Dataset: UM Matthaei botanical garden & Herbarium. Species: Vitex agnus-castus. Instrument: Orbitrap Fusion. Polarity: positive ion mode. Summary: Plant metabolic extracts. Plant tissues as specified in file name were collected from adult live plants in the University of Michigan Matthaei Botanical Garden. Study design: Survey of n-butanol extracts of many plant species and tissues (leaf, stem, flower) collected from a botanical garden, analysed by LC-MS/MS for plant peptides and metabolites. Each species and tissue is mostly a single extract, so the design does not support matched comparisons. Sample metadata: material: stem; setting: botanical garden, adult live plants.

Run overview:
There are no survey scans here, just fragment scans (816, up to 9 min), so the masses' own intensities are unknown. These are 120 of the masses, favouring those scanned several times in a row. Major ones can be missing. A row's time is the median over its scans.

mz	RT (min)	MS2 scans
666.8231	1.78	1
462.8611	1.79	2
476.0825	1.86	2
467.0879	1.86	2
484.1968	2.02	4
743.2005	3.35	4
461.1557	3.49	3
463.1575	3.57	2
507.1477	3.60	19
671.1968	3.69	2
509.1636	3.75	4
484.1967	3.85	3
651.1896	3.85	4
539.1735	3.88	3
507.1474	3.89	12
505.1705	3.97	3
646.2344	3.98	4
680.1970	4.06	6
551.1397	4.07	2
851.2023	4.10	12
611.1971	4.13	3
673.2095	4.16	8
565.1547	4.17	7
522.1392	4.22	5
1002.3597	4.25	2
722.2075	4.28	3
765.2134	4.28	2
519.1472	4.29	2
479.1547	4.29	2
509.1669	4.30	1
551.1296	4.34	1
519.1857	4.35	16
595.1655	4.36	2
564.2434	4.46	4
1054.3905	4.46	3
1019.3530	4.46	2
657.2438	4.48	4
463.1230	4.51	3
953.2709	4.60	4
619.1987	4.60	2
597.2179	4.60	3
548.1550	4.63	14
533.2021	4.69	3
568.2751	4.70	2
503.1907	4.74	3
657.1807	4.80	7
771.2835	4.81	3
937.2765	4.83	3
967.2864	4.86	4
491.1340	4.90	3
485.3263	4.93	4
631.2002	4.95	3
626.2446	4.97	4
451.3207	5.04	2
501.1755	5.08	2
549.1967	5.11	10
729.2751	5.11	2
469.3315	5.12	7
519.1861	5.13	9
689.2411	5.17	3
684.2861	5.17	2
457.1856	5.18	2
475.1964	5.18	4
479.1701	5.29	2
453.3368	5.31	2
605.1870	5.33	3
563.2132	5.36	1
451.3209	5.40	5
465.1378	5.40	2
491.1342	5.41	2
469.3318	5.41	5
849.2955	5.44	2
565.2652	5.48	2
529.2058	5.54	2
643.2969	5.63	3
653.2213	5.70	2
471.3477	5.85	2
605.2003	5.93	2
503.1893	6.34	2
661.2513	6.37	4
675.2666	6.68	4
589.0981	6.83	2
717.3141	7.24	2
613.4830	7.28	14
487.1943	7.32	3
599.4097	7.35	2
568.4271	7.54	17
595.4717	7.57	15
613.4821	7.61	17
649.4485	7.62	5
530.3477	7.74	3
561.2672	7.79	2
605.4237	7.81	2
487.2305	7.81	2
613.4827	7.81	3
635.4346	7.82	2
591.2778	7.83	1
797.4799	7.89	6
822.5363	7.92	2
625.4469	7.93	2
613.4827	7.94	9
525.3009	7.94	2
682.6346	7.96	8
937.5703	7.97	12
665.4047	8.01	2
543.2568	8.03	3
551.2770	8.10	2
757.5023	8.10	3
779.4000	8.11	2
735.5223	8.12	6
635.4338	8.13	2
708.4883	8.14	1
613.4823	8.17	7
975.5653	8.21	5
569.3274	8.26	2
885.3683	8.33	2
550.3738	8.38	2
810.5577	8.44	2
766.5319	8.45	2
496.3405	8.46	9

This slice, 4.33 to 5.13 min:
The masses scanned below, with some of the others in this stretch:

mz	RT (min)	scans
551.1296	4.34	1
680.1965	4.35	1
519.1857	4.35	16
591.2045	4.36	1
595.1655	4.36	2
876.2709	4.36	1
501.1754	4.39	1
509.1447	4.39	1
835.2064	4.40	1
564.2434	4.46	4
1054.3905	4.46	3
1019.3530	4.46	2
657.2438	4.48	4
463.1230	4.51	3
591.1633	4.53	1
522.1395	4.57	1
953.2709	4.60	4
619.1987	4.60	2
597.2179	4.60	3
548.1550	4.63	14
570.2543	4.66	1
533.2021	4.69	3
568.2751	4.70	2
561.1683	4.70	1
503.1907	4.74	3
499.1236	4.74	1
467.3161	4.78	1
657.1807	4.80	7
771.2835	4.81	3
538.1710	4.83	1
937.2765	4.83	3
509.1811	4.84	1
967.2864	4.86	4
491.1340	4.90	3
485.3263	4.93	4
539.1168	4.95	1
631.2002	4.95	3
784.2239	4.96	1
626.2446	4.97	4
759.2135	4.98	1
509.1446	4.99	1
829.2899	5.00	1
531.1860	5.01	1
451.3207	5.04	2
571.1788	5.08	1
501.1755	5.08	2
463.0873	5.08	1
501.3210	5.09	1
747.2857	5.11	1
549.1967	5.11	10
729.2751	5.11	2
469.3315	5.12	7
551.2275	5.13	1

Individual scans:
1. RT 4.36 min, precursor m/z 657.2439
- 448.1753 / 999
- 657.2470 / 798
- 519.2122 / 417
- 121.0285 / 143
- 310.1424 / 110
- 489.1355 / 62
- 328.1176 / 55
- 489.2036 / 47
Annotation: Best ion formula, uncertain: C36H37N2O10+. This ion alone may not settle the call.

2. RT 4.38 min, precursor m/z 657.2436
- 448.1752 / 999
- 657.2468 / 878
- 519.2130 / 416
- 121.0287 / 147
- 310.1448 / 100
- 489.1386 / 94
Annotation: Best ion formula, uncertain: C36H37N2O10+. This ion alone may not settle the call.

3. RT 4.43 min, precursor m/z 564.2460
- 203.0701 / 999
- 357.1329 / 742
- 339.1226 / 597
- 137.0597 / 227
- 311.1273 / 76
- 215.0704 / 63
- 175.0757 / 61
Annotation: Fragments: 357.1329 C20H21O6+, 339.1226 C20H19O5+, 311.1273 C19H19O4+, 215.0704 C13H11O3+, 203.0701 C12H11O3+, 137.0597 C8H9O2+. Ion formula C28H38NO11+; adduct and structure open.

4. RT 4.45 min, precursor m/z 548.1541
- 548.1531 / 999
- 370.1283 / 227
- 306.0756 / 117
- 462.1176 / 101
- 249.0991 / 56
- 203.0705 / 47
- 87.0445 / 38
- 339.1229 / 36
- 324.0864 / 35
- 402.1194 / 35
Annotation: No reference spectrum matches. Formula candidates: C29H26NO10+, score 0.43. Fragments with one fitting formula: 87.0445 C4H7O2+.

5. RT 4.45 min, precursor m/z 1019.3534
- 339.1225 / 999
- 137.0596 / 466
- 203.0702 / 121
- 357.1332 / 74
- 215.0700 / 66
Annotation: Best ion formula, uncertain: C52H59O21+. This ion alone may not settle the call.

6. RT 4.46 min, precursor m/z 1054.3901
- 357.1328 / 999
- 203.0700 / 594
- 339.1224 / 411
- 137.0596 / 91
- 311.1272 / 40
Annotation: Best ion formula, uncertain: C52H64NO22+. This ion alone may not settle the call.

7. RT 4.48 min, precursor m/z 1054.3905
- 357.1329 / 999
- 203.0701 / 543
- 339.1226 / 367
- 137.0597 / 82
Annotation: Best ion formula, uncertain: C52H64NO22+. This ion alone may not settle the call.

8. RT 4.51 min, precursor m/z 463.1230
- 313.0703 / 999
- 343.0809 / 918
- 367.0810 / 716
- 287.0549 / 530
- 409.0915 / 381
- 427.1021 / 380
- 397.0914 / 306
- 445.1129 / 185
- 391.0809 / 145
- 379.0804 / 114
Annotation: Ion formula C22H23O11+; adduct and structure open. Likely class: Flavonoids.

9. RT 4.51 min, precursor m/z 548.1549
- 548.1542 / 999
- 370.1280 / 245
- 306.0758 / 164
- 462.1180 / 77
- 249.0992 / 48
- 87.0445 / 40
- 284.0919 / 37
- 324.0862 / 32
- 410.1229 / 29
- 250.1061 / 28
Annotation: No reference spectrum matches. Formula candidates: C29H26NO10+, score 0.63. Assuming C29H26NO10+: assigned ions: 462.1180 C25H20NO8+, 370.1280 C20H20NO6+, 306.0758 C18H12NO4+, 87.0445 C4H7O2+.

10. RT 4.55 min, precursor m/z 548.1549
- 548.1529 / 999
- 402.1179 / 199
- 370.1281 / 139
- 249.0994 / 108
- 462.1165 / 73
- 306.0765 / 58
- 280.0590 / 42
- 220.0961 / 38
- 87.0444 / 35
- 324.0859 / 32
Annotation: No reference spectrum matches. Formula candidates: C29H26NO10+, score 0.66. Assuming C29H26NO10+: assigned product ions: 462.1165 C25H20NO8+, 402.1179 C20H20NO8+, 370.1281 C20H20NO6+.

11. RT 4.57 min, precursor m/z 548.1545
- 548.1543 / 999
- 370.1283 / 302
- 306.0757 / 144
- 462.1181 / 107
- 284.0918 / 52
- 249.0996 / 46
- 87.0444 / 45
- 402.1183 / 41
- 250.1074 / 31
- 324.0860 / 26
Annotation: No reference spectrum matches. Formula candidates: C29H26NO10+, score 0.52. Assuming C29H26NO10+: peaks explained: 370.1283 C20H20NO6+, 306.0757 C18H12NO4+.

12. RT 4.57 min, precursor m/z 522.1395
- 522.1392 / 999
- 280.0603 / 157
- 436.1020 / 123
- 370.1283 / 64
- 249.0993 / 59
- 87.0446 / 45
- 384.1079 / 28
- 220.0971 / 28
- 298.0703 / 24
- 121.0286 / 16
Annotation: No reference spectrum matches. Formula candidates: C27H24NO10+, score 0.68. Fragments with one fitting formula: 87.0446 C4H7O2+.

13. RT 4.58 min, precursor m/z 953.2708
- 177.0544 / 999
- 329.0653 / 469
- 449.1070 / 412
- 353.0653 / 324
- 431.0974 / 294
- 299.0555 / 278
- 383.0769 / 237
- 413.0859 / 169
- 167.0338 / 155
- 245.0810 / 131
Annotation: Fragment formulas: 329.0653 C17H13O7+, 177.0544 C10H9O3+. Best ion formula, uncertain: C46H49O22+.

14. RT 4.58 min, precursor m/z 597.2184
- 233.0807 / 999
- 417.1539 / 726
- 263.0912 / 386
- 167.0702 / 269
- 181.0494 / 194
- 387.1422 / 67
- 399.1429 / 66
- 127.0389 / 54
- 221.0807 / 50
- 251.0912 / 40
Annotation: Peaks explained: 417.1539 C22H25O8+, 263.0912 C14H15O5+, 233.0807 C13H13O4+. Tentatively COc1cc(C(=O)C2COC(c3cc(OC)c(OC4OC(CO)C(O)C(O)C4O)c(OC)c3)C2CO)cc(OC)c1O or a related isomer (C28H36O14, [M+H]+). Likely class: Lignan glycosides.

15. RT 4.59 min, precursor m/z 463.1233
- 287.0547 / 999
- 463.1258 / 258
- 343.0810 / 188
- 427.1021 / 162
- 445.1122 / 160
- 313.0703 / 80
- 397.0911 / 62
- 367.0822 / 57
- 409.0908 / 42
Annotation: Ion formula C22H23O11+; adduct and structure open. Likely class: Flavonoids. This scan alone may not settle the call.

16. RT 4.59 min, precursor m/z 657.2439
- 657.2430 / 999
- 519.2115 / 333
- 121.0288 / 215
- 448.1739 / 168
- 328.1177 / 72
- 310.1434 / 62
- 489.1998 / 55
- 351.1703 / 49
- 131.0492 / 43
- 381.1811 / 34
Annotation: Ion C36H37N2O10+, likely [M+H]+ of C36H36N2O10; structure open. This scan alone may not settle the call.

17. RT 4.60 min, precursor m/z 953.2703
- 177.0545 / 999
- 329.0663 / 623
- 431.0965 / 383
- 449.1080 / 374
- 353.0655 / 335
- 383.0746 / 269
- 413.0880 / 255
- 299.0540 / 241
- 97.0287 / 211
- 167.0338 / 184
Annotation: Fragment formulas: 449.1080 C21H21O11+, 431.0965 C21H19O10+, 329.0663 C17H13O7+, 177.0545 C10H9O3+. Best ion formula, uncertain: C46H49O22+.

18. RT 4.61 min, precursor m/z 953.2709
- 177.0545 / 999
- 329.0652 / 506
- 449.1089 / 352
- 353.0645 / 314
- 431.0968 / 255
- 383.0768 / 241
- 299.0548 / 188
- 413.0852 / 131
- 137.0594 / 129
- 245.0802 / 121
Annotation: Best ion formula, uncertain: C46H49O22+.

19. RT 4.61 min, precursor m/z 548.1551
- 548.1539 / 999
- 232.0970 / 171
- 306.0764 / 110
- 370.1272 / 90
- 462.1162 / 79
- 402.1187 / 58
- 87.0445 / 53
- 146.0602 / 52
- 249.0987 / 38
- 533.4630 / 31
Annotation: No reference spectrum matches. Formula candidates: C29H26NO10+, score 0.51. Assuming C29H26NO10+: assigned ions: 402.1187 C20H20NO8+, 370.1272 C20H20NO6+, 306.0764 C18H12NO4+, 232.0970 C13H14NO3+.

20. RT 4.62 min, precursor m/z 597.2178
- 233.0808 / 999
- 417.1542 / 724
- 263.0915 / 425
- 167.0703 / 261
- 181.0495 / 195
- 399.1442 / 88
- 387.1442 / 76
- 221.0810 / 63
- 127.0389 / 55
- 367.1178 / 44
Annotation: Fragments: 417.1542 C22H25O8+, 263.0915 C14H15O5+, 233.0808 C13H13O4+, 167.0703 C9H11O3+. Tentatively COc1cc(C(=O)C2COC(c3cc(OC)c(OC4OC(CO)C(O)C(O)C4O)c(OC)c3)C2CO)cc(OC)c1O or a related isomer (C28H36O14, [M+H]+).

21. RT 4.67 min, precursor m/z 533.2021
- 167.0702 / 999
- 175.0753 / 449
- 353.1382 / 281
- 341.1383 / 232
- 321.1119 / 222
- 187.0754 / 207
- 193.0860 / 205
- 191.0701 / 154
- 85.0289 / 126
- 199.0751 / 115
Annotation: Fragments: 175.0753 C11H11O2+, 167.0702 C9H11O3+. Tentatively COc1cc(C2Oc3c(OC)cc(C=CCO)cc3C2COC2OC(CO)C(O)C(O)C2O)cc(OC)c1O or a related isomer (C27H34O12, [M+H-H2O]+).

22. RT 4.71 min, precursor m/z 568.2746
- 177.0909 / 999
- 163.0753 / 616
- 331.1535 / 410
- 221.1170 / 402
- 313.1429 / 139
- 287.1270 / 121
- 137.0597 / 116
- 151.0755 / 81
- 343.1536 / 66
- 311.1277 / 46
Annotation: Peaks explained: 331.1535 C19H23O5+, 221.1170 C13H17O3+, 177.0909 C11H13O2+, 163.0753 C10H11O2+. Best ion formula, uncertain: C28H42NO11+.

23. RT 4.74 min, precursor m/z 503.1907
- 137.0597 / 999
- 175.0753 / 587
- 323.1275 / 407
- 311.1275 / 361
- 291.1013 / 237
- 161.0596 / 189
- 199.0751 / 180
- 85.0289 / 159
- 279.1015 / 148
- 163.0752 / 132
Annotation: Assigned product ions: 175.0753 C11H11O2+, 137.0597 C8H9O2+. Ion formula C26H31O10+; adduct and structure open.

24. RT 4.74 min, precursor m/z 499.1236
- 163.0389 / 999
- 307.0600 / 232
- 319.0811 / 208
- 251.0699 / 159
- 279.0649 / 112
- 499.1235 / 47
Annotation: Assigned product ions: 319.0811 C16H15O7+, 307.0600 C18H11O5+, 279.0649 C17H11O4+, 251.0699 C16H11O3+, 163.0389 C9H7O3+. Ion formula C25H23O11+; adduct and structure open.
Structure candidates, most likely first:
- Isochlorogenic acid A, O=C(C=Cc1ccc(O)c(O)c1)OC1CC(O)(C(=O)O)CC(OC(=O)C=Cc2ccc(O)c(O)c2)C1O as [M+H-H2O]+ 0.22
- Cynarin, O=C(C=Cc1ccc(O)c(O)c1)OC1CC(OC(=O)C=Cc2ccc(O)c(O)c2)(C(=O)O)CC(O)C1O as [M+H-H2O]+ 0.15
- O=C(C=Cc1ccc(O)c(O)c1)OC1C=C(C(=O)O)CC(OC(=O)C=Cc2ccc(O)c(O)c2)C1O as [M+H]+ 0.10
- 3,4-Dicaffeoyl-1,5-quinolactone, O=C(C=Cc1ccc(O)c(O)c1)OC1CC2(O)CC(OC2=O)C1OC(=O)C=Cc1ccc(O)c(O)c1 as [M+H]+ 0.10
- O=C(C=Cc1ccc(O)c(O)c1)OC1CC(C(=O)O)=CC(O)C1OC(=O)C=Cc1ccc(O)c(O)c1 as [M+H]+ (in silico) 0.04
- something else 0.39

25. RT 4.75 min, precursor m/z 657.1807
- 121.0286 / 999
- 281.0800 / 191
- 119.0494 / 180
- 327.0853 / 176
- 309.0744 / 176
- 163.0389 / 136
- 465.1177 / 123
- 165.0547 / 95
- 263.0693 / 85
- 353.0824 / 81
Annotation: Assigned ions: 327.0853 C18H15O6+, 281.0800 C17H13O4+, 121.0286 C7H5O2+, 119.0494 C8H7O+. Ion formula C32H33O15+; adduct and structure open.

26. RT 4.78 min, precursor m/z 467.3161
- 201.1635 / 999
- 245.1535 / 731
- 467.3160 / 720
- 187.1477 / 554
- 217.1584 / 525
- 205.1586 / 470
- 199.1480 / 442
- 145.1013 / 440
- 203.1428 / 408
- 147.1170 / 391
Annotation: Peaks explained: 245.1535 C16H21O2+, 201.1635 C15H21+. Ion formula C30H43O4+; adduct and structure open.

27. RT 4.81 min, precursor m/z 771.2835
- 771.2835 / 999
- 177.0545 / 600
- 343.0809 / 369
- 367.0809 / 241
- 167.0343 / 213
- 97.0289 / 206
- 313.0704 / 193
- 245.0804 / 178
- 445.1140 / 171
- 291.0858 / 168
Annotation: Best ion formula, uncertain: C37H48NaO16+. This scan alone may not settle the call.

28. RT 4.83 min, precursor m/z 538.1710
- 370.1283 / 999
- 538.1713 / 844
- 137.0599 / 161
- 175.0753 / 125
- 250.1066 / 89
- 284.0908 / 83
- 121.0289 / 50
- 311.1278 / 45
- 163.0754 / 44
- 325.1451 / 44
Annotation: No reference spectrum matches. Formula candidates: C28H28NO10+, score 0.57. Assuming C28H28NO10+: fragments: 370.1283 C20H20NO6+, 175.0753 C11H11O2+, 137.0599 C8H9O2+.

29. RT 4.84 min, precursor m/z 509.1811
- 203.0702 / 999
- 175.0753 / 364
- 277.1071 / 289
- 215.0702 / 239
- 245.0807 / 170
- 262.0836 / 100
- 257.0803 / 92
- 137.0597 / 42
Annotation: Fragment formulas: 277.1071 C15H17O5+, 203.0702 C12H11O3+, 175.0753 C11H11O2+. Precursor ion composition C28H29O9+; no structure assigned.

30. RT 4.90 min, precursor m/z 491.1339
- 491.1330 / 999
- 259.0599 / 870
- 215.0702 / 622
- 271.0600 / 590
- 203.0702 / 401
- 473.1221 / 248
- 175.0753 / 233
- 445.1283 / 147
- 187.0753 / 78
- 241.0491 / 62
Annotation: Fragment formulas: 271.0600 C15H11O5+, 259.0599 C14H11O5+, 215.0702 C13H11O3+. Ion formula C27H23O9+; adduct and structure open.

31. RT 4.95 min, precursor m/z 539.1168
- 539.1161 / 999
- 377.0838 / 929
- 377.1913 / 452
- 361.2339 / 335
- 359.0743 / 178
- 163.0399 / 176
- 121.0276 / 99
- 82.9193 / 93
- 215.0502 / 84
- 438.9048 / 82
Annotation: Assigned ions: 377.0838 C16H18NaO9+, 359.0743 C16H16NaO8+, 163.0399 C9H7O3+, 121.0276 C7H5O2+. Tentatively Isochlorogenic acid A, O=C(C=Cc1ccc(O)c(O)c1)OC1CC(O)(C(=O)O)CC(OC(=O)C=Cc2ccc(O)c(O)c2)C1O or a related isomer (C25H24O12, [M+Na]+).

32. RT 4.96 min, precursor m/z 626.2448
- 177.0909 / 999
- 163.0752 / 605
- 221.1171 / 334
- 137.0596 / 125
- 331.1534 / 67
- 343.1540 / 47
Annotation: Assigned ions: 177.0909 C11H13O2+, 163.0752 C10H11O2+. Ion C29H40NO14+, likely [M+NH4]+ of C29H36O14; structure open.
Structure candidates for C29H36O14 [M+NH4]+, most likely first:
- COc1cc(C2Oc3c(OC)cc(CCCO)cc3C2COC2OC(COC(=O)CC(=O)O)C(O)C(O)C2O)ccc1O (in silico) 0.19
- something else 0.81

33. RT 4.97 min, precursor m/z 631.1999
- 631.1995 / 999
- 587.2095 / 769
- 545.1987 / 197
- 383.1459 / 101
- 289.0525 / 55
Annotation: Appears at about the same time as scan 32, and together they fit one molecule, C29H36O14, as [M+NH4]+ there and [M+Na]+ here. So this ion is probably C29H36NaO14+.

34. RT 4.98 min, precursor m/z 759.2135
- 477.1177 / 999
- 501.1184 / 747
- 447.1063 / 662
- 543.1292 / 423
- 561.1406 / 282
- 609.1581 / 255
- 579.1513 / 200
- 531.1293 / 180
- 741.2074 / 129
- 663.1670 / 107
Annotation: Best ion formula, uncertain: C36H39O18+.
Structure candidates for C36H38O18 [M+H]+, most likely first:
- COc1cc(O)c(-c2c(C)cc(O)c3c2C(=O)c2cccc(OC4OC(COC5OC(CO)C(O)C(O)C5O)C(O)C(O)C4O)c2C3=O)c(O)c1C(C)=O 0.16
- something else 0.84

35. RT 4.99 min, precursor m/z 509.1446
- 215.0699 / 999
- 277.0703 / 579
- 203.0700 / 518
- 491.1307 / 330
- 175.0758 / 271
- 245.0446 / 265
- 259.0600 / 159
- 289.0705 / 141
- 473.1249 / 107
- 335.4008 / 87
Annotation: Assigned product ions: 277.0703 C14H13O6+, 215.0699 C13H11O3+, 203.0700 C12H11O3+, 175.0758 C11H11O2+. Best ion formula, uncertain: C27H25O10+.

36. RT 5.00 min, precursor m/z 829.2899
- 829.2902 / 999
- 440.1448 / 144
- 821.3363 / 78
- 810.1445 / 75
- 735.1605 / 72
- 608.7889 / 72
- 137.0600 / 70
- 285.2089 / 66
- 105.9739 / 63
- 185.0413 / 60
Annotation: Ion formula C39H50NaO18+; adduct and structure open. This scan alone may not settle the call.

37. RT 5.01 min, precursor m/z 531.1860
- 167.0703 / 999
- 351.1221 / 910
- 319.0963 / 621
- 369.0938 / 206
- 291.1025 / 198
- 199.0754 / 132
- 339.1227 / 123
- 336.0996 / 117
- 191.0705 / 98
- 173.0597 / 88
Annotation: Peaks explained: 351.1221 C21H19O5+, 167.0703 C9H11O3+. Ion formula C27H31O11+; adduct and structure open.
Structure candidates for C27H32O12 [M+H-H2O]+, most likely first:
- COc1cc(C2Oc3c(OC)cc(C=CC=O)cc3C2COC2OC(CO)C(O)C(O)C2O)cc(OC)c1O 0.18
- something else 0.82

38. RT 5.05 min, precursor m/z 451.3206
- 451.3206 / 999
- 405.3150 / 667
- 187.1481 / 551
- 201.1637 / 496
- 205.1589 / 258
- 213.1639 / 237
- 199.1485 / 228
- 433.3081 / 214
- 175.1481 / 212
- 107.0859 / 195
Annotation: Assigned ions: 405.3150 C29H41O+, 187.1481 C14H19+. Ion formula C30H43O3+; adduct and structure open.

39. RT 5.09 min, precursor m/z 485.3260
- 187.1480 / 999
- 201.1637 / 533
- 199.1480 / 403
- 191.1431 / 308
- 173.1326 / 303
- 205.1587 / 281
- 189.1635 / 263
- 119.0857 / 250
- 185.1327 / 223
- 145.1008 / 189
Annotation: Assigned ions: 201.1637 C15H21+, 199.1480 C15H19+, 187.1480 C14H19+. Ion C30H45O5+, likely [M+H]+ of C30H44O5; structure open.

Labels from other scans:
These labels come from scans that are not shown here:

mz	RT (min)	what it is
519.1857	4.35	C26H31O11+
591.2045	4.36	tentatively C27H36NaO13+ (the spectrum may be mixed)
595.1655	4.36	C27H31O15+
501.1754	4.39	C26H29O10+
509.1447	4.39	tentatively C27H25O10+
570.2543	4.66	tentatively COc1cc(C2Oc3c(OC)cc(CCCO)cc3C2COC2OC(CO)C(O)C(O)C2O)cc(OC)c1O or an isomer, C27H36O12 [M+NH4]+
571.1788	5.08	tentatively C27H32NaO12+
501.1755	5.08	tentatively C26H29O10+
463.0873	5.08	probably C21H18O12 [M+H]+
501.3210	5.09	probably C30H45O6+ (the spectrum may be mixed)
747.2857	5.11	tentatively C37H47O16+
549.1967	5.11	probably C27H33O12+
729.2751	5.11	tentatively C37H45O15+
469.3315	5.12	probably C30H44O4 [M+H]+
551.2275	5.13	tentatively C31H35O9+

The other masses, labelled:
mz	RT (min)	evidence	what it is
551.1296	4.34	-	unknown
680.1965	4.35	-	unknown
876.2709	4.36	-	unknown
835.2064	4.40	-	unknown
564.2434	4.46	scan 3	C28H38NO11+
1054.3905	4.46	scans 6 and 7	tentatively C52H64NO22+
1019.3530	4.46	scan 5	tentatively C52H59O21+
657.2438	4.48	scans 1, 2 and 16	probably C36H36N2O10 [M+H]+
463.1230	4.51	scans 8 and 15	C22H23O11+
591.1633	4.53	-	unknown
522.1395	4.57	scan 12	unknown
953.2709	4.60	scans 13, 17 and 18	tentatively C46H49O22+
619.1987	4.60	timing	probably [M+Na]+ of the molecule that gives 597.2179 (C28H36O14)
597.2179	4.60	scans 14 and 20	tentatively COc1cc(C(=O)C2COC(c3cc(OC)c(OC4OC(CO)C(O)C(O)C4O)c(OC)c3)C2CO)cc(OC)c1O or an isomer, C28H36O14 [M+H]+
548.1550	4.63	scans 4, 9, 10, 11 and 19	unknown
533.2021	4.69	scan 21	tentatively COc1cc(C2Oc3c(OC)cc(C=CCO)cc3C2COC2OC(CO)C(O)C(O)C2O)cc(OC)c1O or an isomer, C27H34O12 [M+H-H2O]+
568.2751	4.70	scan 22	tentatively C28H42NO11+
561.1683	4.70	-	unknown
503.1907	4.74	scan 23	C26H31O10+
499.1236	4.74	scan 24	C25H23O11+
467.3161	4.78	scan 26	C30H43O4+
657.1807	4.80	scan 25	C32H33O15+
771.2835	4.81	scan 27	tentatively C37H48NaO16+
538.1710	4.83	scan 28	unknown
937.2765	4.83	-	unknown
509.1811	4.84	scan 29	C28H29O9+
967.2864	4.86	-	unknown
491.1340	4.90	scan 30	C27H23O9+
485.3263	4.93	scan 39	probably C30H44O5 [M+H]+
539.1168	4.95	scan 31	tentatively Isochlorogenic acid A or an isomer, C25H24O12 [M+Na]+
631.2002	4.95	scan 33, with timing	probably [M+Na]+ of the molecule that gives 626.2446 (C29H36O14)
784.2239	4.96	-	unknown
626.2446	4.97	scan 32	probably C29H36O14 [M+NH4]+
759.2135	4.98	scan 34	tentatively C36H39O18+
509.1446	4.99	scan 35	tentatively C27H25O10+
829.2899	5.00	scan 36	probably C39H50NaO18+
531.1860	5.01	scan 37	C27H31O11+
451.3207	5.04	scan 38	C30H43O3+

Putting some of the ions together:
- At 4.60 min, 2 masses probably come from one molecule, tentatively COc1cc(C(=O)C2COC(c3cc(OC)c(OC4OC(CO)C(O)C(O)C4O)c(OC)c3)C2CO)cc(OC)c1O or an isomer (C28H36O14): 597.2179 [M+H]+ and 619.1987 [M+Na]+.
- At 4.97 min, 2 masses probably come from one molecule, C29H36O14: 626.2446 [M+NH4]+ and 631.2002 [M+Na]+.